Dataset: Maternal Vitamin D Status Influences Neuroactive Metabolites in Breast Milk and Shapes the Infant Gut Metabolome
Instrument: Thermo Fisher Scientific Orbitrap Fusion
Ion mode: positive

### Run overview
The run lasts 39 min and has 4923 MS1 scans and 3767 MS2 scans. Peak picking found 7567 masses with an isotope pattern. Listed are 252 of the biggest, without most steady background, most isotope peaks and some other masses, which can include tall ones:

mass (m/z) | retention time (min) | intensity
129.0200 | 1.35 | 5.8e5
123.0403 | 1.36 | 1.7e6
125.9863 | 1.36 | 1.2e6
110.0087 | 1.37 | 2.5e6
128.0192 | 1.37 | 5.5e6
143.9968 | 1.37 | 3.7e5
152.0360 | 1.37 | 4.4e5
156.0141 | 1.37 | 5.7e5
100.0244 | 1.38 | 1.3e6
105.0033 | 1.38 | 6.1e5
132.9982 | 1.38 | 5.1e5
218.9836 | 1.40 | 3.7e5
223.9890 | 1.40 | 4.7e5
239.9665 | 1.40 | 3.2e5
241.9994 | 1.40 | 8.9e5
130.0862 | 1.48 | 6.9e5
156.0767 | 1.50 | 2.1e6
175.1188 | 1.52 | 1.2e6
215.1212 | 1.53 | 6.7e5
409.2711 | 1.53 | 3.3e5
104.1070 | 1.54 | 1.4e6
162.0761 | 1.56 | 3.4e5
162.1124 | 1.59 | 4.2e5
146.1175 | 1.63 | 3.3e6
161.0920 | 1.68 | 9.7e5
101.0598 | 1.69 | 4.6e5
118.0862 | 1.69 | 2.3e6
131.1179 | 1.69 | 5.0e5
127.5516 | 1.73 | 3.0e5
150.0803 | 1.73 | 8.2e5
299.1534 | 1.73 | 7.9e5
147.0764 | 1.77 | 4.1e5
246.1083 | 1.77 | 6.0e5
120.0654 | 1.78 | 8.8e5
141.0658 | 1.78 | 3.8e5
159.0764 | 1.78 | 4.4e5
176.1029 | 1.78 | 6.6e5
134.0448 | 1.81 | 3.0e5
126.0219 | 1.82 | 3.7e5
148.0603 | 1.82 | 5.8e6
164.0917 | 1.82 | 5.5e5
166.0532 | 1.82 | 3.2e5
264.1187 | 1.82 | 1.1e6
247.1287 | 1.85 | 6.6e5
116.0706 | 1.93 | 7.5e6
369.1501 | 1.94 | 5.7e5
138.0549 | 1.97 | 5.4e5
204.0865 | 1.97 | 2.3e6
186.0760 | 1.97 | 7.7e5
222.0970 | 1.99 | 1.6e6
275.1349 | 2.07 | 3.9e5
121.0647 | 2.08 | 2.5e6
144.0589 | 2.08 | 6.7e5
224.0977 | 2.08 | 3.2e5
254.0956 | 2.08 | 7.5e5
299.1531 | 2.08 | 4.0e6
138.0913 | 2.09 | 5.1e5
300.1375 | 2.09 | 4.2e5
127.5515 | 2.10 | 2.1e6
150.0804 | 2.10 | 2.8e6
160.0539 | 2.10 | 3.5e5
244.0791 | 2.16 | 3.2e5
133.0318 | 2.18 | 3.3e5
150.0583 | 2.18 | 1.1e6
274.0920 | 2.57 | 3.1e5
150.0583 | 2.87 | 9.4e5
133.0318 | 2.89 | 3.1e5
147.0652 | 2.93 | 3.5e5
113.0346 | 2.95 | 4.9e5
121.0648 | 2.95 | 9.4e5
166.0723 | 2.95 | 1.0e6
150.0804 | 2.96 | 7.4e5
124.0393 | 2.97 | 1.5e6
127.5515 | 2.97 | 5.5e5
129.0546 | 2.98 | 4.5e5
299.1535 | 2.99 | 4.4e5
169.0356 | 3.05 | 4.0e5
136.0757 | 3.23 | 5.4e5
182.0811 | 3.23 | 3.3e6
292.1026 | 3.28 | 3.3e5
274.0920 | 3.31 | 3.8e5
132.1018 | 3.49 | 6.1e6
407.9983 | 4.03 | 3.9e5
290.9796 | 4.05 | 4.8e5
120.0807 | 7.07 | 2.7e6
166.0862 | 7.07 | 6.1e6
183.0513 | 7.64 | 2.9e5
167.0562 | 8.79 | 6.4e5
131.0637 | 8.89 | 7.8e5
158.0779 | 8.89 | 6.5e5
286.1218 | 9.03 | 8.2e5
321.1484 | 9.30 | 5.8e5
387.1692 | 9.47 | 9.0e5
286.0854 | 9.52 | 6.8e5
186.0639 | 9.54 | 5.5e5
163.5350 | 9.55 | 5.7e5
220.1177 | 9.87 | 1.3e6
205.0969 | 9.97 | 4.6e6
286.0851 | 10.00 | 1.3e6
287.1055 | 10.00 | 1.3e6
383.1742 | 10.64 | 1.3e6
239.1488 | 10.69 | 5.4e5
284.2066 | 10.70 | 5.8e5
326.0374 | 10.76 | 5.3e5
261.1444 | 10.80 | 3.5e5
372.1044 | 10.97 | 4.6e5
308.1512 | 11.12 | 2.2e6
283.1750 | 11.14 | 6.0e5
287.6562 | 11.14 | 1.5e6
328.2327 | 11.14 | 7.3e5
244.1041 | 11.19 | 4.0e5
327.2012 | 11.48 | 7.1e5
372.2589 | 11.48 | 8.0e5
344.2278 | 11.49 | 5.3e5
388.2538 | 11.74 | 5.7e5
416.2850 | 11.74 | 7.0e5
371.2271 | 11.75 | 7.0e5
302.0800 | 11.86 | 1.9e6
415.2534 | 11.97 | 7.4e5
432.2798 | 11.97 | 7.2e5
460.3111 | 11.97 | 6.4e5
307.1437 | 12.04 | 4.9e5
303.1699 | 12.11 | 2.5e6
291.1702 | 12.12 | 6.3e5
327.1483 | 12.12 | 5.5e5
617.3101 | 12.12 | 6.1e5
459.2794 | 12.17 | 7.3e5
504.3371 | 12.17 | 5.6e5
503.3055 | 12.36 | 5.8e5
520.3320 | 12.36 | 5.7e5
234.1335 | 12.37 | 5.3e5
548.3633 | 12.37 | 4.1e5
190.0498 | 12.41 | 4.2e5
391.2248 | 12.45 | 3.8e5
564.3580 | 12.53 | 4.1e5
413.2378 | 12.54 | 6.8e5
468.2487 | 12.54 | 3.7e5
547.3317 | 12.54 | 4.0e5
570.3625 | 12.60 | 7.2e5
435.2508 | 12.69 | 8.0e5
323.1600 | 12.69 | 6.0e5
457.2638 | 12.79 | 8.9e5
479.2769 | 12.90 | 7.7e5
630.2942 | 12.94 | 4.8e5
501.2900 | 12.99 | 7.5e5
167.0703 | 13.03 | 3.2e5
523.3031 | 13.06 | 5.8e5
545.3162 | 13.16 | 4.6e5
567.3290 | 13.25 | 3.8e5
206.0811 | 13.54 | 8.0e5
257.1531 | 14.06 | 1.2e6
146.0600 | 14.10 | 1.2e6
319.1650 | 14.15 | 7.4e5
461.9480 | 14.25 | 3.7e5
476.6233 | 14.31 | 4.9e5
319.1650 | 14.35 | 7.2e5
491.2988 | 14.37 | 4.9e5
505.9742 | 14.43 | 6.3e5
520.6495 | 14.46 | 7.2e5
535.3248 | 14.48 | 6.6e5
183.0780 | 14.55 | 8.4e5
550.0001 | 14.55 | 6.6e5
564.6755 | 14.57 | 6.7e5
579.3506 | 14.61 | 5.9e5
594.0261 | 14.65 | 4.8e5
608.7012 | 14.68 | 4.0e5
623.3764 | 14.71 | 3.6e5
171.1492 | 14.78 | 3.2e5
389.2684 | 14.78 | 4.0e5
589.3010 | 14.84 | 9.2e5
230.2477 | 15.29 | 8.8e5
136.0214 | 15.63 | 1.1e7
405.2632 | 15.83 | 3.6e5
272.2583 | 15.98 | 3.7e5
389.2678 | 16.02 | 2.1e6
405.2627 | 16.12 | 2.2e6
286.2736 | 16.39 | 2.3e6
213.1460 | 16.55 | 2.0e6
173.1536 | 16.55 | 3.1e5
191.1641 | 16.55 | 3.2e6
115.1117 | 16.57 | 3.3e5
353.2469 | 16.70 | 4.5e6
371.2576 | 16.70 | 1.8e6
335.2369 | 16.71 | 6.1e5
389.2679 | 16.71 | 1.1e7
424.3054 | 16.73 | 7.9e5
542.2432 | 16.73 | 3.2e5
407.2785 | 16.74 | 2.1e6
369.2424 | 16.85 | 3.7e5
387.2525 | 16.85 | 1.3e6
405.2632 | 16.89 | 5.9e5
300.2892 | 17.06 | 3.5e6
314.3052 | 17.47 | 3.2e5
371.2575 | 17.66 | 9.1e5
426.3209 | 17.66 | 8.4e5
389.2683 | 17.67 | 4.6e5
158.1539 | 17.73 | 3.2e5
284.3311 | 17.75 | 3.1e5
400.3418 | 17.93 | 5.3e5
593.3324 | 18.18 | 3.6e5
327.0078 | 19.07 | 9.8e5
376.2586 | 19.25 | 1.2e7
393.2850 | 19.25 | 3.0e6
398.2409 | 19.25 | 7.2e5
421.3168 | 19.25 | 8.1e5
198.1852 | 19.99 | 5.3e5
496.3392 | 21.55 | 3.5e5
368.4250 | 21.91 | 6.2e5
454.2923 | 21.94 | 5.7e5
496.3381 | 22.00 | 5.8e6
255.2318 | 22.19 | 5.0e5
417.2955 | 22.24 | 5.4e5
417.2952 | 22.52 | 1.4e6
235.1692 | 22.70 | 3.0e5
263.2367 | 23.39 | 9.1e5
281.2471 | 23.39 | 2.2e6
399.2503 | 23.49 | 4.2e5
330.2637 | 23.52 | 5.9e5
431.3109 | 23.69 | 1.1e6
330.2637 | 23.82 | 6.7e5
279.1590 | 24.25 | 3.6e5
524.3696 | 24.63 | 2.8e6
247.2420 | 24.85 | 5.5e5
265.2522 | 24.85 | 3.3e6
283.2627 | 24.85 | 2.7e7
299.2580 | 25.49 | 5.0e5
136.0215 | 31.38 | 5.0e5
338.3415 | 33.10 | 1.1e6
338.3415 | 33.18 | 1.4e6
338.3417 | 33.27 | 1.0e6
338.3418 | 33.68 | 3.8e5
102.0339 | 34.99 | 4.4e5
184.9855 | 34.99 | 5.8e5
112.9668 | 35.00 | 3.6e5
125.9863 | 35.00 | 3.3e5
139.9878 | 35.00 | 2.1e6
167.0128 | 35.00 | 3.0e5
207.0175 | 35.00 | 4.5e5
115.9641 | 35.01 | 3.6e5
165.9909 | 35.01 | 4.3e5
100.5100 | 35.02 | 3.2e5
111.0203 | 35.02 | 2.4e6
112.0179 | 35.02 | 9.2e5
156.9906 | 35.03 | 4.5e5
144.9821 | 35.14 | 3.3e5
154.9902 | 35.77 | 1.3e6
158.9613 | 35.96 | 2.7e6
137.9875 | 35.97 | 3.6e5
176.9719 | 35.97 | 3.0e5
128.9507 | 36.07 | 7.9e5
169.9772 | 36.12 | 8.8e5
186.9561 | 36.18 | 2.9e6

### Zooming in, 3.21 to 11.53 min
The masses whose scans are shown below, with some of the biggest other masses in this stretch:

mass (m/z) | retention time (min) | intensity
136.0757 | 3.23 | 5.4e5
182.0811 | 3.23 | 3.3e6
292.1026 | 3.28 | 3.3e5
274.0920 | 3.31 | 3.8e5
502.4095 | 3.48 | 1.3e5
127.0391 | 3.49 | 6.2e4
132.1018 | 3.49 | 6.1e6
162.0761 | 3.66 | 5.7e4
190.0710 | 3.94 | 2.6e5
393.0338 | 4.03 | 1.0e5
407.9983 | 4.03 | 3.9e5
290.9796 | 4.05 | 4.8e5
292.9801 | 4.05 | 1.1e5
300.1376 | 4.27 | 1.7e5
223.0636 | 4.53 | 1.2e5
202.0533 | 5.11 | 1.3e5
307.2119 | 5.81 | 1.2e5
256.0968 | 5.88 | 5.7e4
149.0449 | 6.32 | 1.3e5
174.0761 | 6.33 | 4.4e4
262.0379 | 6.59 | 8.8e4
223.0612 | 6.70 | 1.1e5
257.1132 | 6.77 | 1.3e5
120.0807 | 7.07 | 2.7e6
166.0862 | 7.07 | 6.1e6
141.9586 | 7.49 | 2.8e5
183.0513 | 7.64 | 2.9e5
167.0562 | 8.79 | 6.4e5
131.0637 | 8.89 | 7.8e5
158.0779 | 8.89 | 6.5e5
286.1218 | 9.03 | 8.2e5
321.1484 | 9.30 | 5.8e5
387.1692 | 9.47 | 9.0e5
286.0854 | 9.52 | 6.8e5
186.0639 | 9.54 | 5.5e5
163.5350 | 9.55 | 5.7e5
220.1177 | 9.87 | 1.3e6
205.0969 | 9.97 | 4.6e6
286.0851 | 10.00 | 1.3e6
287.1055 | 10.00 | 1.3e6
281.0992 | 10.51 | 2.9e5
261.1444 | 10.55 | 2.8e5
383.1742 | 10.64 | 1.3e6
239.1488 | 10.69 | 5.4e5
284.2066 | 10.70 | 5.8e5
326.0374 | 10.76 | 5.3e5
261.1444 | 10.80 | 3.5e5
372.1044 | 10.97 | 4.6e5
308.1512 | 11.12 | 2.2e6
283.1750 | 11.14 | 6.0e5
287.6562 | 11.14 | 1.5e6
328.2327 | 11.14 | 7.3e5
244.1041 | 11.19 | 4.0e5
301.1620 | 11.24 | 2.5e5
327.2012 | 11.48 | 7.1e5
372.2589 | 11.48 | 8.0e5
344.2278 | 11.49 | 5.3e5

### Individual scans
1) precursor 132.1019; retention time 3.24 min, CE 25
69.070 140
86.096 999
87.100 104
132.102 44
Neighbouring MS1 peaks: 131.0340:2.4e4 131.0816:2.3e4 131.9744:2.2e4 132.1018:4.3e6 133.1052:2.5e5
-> [M+H]+ of C6H13NO2; probably Isoleucine, CCC(C)C(N)C(=O)O or a near isomer. Likely class: Carboxylic acids and derivatives.
Peak formulas, by exact mass: 69.070 C5H9+ (loss of CH5NO2); 86.096 C5H12N+ (loss of CH2O2); 132.102 precursor

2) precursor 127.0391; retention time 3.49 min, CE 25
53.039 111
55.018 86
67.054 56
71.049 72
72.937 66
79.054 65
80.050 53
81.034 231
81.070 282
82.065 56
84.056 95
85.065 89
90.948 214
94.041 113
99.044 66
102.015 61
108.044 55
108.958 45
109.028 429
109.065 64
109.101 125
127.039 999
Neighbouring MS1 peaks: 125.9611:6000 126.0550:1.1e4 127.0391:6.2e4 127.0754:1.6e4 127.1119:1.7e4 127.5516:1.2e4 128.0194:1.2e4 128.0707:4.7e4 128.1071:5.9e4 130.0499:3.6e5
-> Ion formula C6H7O3+; adduct and structure open. This scan alone may not settle the call.

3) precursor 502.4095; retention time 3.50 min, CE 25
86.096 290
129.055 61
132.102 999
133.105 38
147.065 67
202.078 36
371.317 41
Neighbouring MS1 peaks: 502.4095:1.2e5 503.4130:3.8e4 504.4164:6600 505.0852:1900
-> Formula only (level 4): ion C28H56NO6+; adduct uncertain.
Peak formulas, by exact mass: 129.055 C6H9O3+; 147.065 C6H11O4+; 371.317 C22H43O4+ (loss of C6H13NO2)

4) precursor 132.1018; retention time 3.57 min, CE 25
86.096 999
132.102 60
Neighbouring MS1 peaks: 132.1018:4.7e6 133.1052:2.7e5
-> C6H14NO2+; most likely C6H13NO2 as [M+H]+. No structure assigned.
Candidates for C6H13NO2 [M+H]+, with the chance of each: Leucine, CC(C)CC(N)C(=O)O (0.47); Isoleucine, CCC(C)C(N)C(=O)O (0.12); Norleucine, CCCCC(N)C(=O)O (0.03); other (0.38)
Peak formulas, by exact mass: 86.096 C5H12N+ (loss of CH2O2); 132.102 precursor

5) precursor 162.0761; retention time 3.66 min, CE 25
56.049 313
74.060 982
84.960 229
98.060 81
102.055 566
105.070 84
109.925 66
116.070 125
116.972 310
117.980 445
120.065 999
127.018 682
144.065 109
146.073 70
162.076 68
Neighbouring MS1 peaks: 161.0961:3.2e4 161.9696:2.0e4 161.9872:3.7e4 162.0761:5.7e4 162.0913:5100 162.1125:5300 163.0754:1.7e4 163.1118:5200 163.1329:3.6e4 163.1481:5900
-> C6H12NO4+; most likely C6H11NO4 as [M+H]+. No structure assigned.
Candidates for C6H11NO4 [M+H]+, with the chance of each: N-acetyl-threonine, CC(=O)NC(C(=O)O)C(C)O (0.14); O-acetyl-threonine, CC(=O)OC(C)C(N)C(=O)O (0.05); other (0.81)
Peak formulas, by exact mass: 56.049 C3H6N+ (loss of C3H6O4); 74.060 C3H8NO+ (loss of C3H4O3); 98.060 C5H8NO+ (loss of CH2O2 + H2O); 102.055 C4H8NO2+ (loss of C2H4O2); 116.070 C5H10NO2+ (loss of CH2O2); 120.065 C4H10NO3+ (loss of C2H2O); 144.065 C6H10NO3+ (loss of H2O); 162.076 precursor

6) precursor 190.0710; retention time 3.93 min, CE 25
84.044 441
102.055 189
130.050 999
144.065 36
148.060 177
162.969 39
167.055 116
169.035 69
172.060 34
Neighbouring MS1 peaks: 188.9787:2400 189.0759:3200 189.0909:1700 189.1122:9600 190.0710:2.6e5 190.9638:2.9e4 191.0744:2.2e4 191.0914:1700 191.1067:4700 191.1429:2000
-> [M+H]+, C7H11NO5, CC(=O)NC(CCC(=O)O)C(=O)O, N-acetyl-dl-glutamic acid [level 2].
Peak formulas, by exact mass: 84.044 C4H6NO+ (loss of C3H6O4); 102.055 C4H8NO2+ (loss of C3H4O3); 130.050 C5H8NO3+ (*CC(NC(C)=O)C(=O)O); 144.065 C6H10NO3+ (loss of CH2O2); 148.060 C5H10NO4+ (loss of C2H2O); 172.060 C7H10NO4+ (loss of H2O)

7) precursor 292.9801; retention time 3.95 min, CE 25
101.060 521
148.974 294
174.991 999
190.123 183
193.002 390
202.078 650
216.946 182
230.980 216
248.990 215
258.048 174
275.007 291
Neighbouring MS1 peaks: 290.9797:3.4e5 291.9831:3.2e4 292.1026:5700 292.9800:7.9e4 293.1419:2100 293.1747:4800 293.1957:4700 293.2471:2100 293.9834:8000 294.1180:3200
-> Mass differences fit CO2 to 248.990. Formula: undetermined. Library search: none.

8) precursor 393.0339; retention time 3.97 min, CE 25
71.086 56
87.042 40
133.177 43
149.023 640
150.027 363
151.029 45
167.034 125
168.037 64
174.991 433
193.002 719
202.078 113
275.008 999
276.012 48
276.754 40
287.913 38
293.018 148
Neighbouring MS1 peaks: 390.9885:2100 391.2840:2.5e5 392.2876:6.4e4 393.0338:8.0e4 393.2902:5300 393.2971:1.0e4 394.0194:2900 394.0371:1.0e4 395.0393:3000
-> Low-mass fragments fit 71.086 C5H11+. Candidate ion formulas, none certain: C11H13N4O10S+ 0.46. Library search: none. The spectrum may be mixed.

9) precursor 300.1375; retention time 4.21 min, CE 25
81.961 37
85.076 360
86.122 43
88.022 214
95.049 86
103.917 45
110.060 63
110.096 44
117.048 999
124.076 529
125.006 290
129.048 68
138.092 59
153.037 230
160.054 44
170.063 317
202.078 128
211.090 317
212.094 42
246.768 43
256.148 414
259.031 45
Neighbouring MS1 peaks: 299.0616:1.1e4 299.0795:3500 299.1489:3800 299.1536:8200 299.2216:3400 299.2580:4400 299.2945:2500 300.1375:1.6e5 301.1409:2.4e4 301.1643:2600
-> C13H22N3O3S+; most likely C13H21N3O3S as [M+H]+. No structure assigned.
Peak formulas, by exact mass: 85.076 C4H9N2+; 88.022 C3H6NS+; 95.049 C6H7O+; 110.060 C6H8NO+ (loss of C7H14N2O2S); 110.096 C7H12N+ (loss of C6H10N2O3S); 117.048 C4H9N2S+ (loss of C9H13NO3); 124.076 C7H10NO+ (loss of C6H12N2O2S); 125.006 C6H5OS+ (loss of C7H17N3O2); 129.048 C5H9N2S+ (loss of C8H13NO3); 138.092 C8H12NO+ (loss of C5H10N2O2S); 153.037 C8H9OS+ (loss of C5H13N3O2); 160.054 C5H10N3OS+ (loss of C8H12O2); 170.063 C8H12NOS+ (loss of C5H10N2O2); 211.090 C10H15N2OS+ (loss of C3H7NO2); 256.148 C12H22N3OS+ (loss of CO2)

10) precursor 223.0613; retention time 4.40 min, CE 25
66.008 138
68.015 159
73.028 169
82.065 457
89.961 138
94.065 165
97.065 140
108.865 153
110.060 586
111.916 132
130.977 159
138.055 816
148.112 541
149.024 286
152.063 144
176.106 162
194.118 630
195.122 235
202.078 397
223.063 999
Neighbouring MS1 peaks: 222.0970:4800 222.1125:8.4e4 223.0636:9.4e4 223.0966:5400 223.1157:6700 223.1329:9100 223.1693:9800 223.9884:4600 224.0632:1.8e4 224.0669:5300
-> Low-mass fragments fit 110.060 C6H8NO+, 97.065 C6H9O+, 82.065 C5H8N+, 73.028 C3H5O2+. Formula: undetermined. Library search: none.

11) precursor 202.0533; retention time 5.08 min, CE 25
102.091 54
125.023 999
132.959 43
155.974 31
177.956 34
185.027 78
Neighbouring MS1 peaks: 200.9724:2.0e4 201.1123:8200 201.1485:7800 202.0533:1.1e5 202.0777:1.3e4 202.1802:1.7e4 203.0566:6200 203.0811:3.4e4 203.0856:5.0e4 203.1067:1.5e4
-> Ion formula C8H12NO3S+; adduct and structure open.
Peak formulas, by exact mass: 102.091 C5H12NO+ (loss of C3O2S); 125.023 C6H5O3+ (loss of C2H7NS); 185.027 C8H9O3S+ (loss of NH3)

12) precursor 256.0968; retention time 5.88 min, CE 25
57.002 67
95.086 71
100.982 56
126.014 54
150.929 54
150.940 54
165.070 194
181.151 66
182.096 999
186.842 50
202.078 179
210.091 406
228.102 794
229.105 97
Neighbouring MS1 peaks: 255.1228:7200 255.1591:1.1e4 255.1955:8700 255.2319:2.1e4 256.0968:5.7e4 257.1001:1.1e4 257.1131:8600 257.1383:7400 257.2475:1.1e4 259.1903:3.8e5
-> C15H14NO3+; most likely C15H13NO3 as [M+H]+. No structure assigned.
Candidates for C15H13NO3 [M+H]+, with the chance of each: O=Cc1ccc2n1C(Cc1ccccc1)C(=O)OC2 (0.18); other (0.82)
Peak formulas, by exact mass: 165.070 C13H9+ (loss of C2H5NO3); 182.096 C13H12N+ (loss of C2H2O3); 210.091 C14H12NO+ (loss of CH2O2); 228.102 C14H14NO2+ (loss of CO)

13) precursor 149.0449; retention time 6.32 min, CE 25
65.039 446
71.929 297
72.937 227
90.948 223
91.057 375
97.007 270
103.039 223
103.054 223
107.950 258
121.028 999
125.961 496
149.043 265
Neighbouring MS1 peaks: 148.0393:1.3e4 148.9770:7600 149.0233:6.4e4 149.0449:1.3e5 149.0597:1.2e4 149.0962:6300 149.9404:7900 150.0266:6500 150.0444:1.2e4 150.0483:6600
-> Mass differences fit CH2O2 to 103.039. Low-mass fragments fit 103.039 C4H7O3+. Formula: undetermined. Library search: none.

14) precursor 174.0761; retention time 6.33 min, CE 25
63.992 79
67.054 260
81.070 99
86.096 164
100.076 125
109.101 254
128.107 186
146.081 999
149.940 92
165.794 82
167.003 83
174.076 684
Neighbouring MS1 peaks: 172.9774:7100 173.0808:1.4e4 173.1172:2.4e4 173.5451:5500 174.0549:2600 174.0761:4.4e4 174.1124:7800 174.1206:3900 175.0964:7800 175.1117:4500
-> Ion formula probably C7H12NO4+.
Peak formulas, by exact mass: 67.054 C5H7+ (loss of C2H5NO4); 81.070 C6H9+ (loss of CH3NO4); 86.096 C5H12N+ (loss of C2O4); 100.076 C5H10NO+ (loss of C2H2O3); 146.081 C6H12NO3+ (loss of CO); 174.076 precursor

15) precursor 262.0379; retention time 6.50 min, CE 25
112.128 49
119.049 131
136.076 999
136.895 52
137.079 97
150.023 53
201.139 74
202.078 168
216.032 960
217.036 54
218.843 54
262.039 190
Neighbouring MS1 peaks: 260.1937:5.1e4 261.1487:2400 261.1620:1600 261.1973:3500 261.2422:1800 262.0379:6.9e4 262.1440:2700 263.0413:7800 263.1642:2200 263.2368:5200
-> [M+H]+ of C9H11NO6S, probably tyrosine O-sulfate, NC(Cc1ccc(OS(=O)(=O)O)cc1)C(=O)O.
Candidates for C9H11NO6S [M+H]+, with the chance of each: tyrosine O-sulfate, NC(Cc1ccc(OS(=O)(=O)O)cc1)C(=O)O (0.74); other (0.26)
Peak formulas, by exact mass: 119.049 C8H7O+ (loss of CH5NO5S); 136.076 C8H10NO+ tyrosine immonium; 150.023 C4H8NO3S+ (loss of C5H4O3); 216.032 C8H10NO4S+ (loss of CH2O2); 262.039 precursor

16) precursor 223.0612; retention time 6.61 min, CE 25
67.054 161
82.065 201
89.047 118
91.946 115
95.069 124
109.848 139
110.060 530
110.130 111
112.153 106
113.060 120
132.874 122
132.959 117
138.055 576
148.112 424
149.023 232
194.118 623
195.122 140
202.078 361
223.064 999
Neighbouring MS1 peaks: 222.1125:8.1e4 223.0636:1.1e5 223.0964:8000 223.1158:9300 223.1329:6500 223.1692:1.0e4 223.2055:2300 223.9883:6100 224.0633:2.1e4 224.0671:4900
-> Low-mass fragments fit 113.060 C6H9O2+, 82.065 C5H8N+, 67.054 C5H7+. Formula: undetermined. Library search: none.

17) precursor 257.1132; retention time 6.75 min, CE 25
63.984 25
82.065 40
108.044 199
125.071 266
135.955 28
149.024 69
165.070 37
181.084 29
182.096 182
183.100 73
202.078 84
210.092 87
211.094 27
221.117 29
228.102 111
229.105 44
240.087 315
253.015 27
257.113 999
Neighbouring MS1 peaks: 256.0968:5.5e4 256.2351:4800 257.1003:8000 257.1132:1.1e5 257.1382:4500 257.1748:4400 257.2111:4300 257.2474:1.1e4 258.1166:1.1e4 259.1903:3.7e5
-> [M+H]+ of C11H16N2O5; best candidate, uncertain: 1-(beta-Ribofuranosyl)-1,4-dihydronicotinamide, NC(=O)C1=CN(C2OC(CO)C(O)C2O)C=CC1.
Candidates for C11H16N2O5 [M+H]+, with the chance of each: 1-(beta-Ribofuranosyl)-1,4-dihydronicotinamide, NC(=O)C1=CN(C2OC(CO)C(O)C2O)C=CC1 (0.55); NC(=O)C1=CN(C2(O)COC(CO)C2O)C=CC1 (0.04); other (0.41)
Peak formulas, by exact mass: 82.065 C5H8N+ (loss of C6H9NO5); 108.044 C6H6NO+ (loss of C5H11NO4); 125.071 C6H9N2O+ (loss of C5H8O4); 149.024 C8H5O3+; 240.087 C11H14NO5+ (loss of NH3); 257.113 precursor

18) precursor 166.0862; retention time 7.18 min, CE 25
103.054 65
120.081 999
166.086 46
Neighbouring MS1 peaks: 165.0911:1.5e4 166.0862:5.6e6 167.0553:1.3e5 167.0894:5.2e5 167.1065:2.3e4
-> Phenylalanine, C9H11NO2, [M+H]+, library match (level 2). SMILES NC(Cc1ccccc1)C(=O)O.
Peak formulas, by exact mass: 103.054 C8H7+ (loss of CH5NO2); 120.081 C8H10N+ (loss of CH2O2); 166.086 precursor

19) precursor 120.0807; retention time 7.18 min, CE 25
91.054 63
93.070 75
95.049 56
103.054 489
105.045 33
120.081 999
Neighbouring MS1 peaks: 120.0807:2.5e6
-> Appears at about the same time as scan 18, whose fragments include this mass, so it may be a piece broken off in the ion source. Going by this scan only: Ion formula C8H10N+; adduct and structure open. May be an in-source fragment.
Peak formulas, by exact mass: 91.054 C7H7+ (loss of CH3N); 93.070 C7H9+ (loss of HCN); 103.054 C8H7+ (loss of NH3); 120.081 precursor

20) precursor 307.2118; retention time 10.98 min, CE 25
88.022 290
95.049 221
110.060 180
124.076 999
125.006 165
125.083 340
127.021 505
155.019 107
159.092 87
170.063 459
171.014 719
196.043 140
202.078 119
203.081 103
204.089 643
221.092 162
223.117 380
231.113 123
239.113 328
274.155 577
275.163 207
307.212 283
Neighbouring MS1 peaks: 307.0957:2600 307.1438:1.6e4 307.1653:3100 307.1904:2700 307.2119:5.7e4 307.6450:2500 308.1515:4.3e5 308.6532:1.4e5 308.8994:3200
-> Low-mass fragments fit 159.092 C10H11N2+, 124.076 C7H10NO+, 110.060 C6H8NO+, 95.049 C6H7O+. Formula: undetermined. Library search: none.

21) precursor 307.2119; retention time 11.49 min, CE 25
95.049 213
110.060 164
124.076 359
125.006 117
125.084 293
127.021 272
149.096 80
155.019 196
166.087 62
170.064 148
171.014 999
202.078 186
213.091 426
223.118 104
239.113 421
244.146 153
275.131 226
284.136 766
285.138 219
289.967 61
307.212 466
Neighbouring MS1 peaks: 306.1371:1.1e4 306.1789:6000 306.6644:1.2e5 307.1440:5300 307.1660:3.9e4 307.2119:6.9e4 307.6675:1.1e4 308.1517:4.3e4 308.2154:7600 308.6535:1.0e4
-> Low-mass fragments fit 124.076 C7H10NO+, 110.060 C6H8NO+, 95.049 C6H7O+. Formula: undetermined. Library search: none. The spectrum may be mixed.

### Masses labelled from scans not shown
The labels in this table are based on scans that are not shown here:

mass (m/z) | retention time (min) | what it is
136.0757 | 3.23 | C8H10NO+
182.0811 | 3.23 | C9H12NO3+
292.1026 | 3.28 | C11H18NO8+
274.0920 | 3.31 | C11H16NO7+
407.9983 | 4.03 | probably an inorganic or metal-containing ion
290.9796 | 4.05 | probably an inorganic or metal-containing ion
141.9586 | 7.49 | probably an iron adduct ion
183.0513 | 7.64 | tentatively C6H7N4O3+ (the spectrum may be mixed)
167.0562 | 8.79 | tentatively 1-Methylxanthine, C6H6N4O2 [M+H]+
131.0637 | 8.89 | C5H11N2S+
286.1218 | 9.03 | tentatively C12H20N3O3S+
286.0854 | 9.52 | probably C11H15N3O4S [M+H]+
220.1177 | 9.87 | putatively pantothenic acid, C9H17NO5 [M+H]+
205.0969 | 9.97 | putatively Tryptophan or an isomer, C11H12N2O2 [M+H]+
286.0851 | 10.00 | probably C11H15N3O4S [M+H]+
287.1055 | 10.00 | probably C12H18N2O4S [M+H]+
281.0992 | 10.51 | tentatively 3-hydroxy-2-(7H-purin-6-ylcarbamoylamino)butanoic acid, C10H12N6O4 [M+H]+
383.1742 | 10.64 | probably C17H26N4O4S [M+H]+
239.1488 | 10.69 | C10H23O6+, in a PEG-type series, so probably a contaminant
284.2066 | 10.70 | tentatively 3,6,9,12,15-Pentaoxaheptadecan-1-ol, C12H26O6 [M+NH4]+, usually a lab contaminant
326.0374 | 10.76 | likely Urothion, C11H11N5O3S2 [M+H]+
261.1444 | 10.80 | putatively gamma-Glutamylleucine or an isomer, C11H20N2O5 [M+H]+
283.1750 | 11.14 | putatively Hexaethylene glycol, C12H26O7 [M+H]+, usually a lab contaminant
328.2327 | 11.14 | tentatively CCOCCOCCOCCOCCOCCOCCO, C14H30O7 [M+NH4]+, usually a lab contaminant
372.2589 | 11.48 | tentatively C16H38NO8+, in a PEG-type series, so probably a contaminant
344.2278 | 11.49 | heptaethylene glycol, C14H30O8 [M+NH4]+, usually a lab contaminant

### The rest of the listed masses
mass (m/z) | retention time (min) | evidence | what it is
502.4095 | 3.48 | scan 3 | C28H56NO6+
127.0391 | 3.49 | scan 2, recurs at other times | probably C6H7O3+ (perhaps background, or a peak's tail)
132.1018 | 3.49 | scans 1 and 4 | likely Isoleucine or an isomer, C6H13NO2 [M+H]+
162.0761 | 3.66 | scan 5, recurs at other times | probably C6H11NO4 [M+H]+ (perhaps background, or a peak's tail)
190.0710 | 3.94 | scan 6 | putatively N-acetyl-dl-glutamic acid, C7H11NO5 [M+H]+
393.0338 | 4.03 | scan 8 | not assigned
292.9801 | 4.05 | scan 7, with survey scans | probably an isotope peak of 290.9796
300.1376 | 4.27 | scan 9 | probably C13H21N3O3S [M+H]+
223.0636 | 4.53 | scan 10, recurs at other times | not assigned (perhaps background, or a peak's tail)
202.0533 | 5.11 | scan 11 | C8H12NO3S+
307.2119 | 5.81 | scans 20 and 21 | not assigned
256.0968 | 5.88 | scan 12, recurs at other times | probably C15H13NO3 [M+H]+ (perhaps background, or a peak's tail)
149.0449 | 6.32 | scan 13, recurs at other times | not assigned (perhaps background, or a peak's tail)
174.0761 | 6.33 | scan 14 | tentatively C7H12NO4+
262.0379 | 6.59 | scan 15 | likely tyrosine O-sulfate, C9H11NO6S [M+H]+
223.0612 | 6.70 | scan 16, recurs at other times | not assigned (perhaps background, or a peak's tail)
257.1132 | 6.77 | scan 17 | tentatively 1-(beta-Ribofuranosyl)-1,4-dihydronicotinamide, C11H16N2O5 [M+H]+
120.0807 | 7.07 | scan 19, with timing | C8H10N+, probably an in-source fragment of the molecule that gives 166.0862 (putatively Phenylalanine)
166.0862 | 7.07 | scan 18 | putatively Phenylalanine, C9H11NO2 [M+H]+
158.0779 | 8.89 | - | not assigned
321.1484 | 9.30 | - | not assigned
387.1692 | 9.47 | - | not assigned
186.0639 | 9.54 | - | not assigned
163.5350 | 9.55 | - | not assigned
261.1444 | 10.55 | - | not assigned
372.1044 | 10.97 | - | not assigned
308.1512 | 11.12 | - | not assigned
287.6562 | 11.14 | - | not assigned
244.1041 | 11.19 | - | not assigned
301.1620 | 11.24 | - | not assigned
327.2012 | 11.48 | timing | probably [M+H]+ of the molecule that gives 344.2278 (heptaethylene glycol), usually a lab contaminant

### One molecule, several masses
- At 7.07 min, 2 masses probably come from one molecule, putatively Phenylalanine (C9H11NO2): 166.0862 [M+H]+ and 120.0807 fragment.
- At 11.49 min, 2 masses probably come from one molecule, heptaethylene glycol (C14H30O8), usually a lab contaminant: 344.2278 [M+NH4]+ and 327.2012 [M+H]+.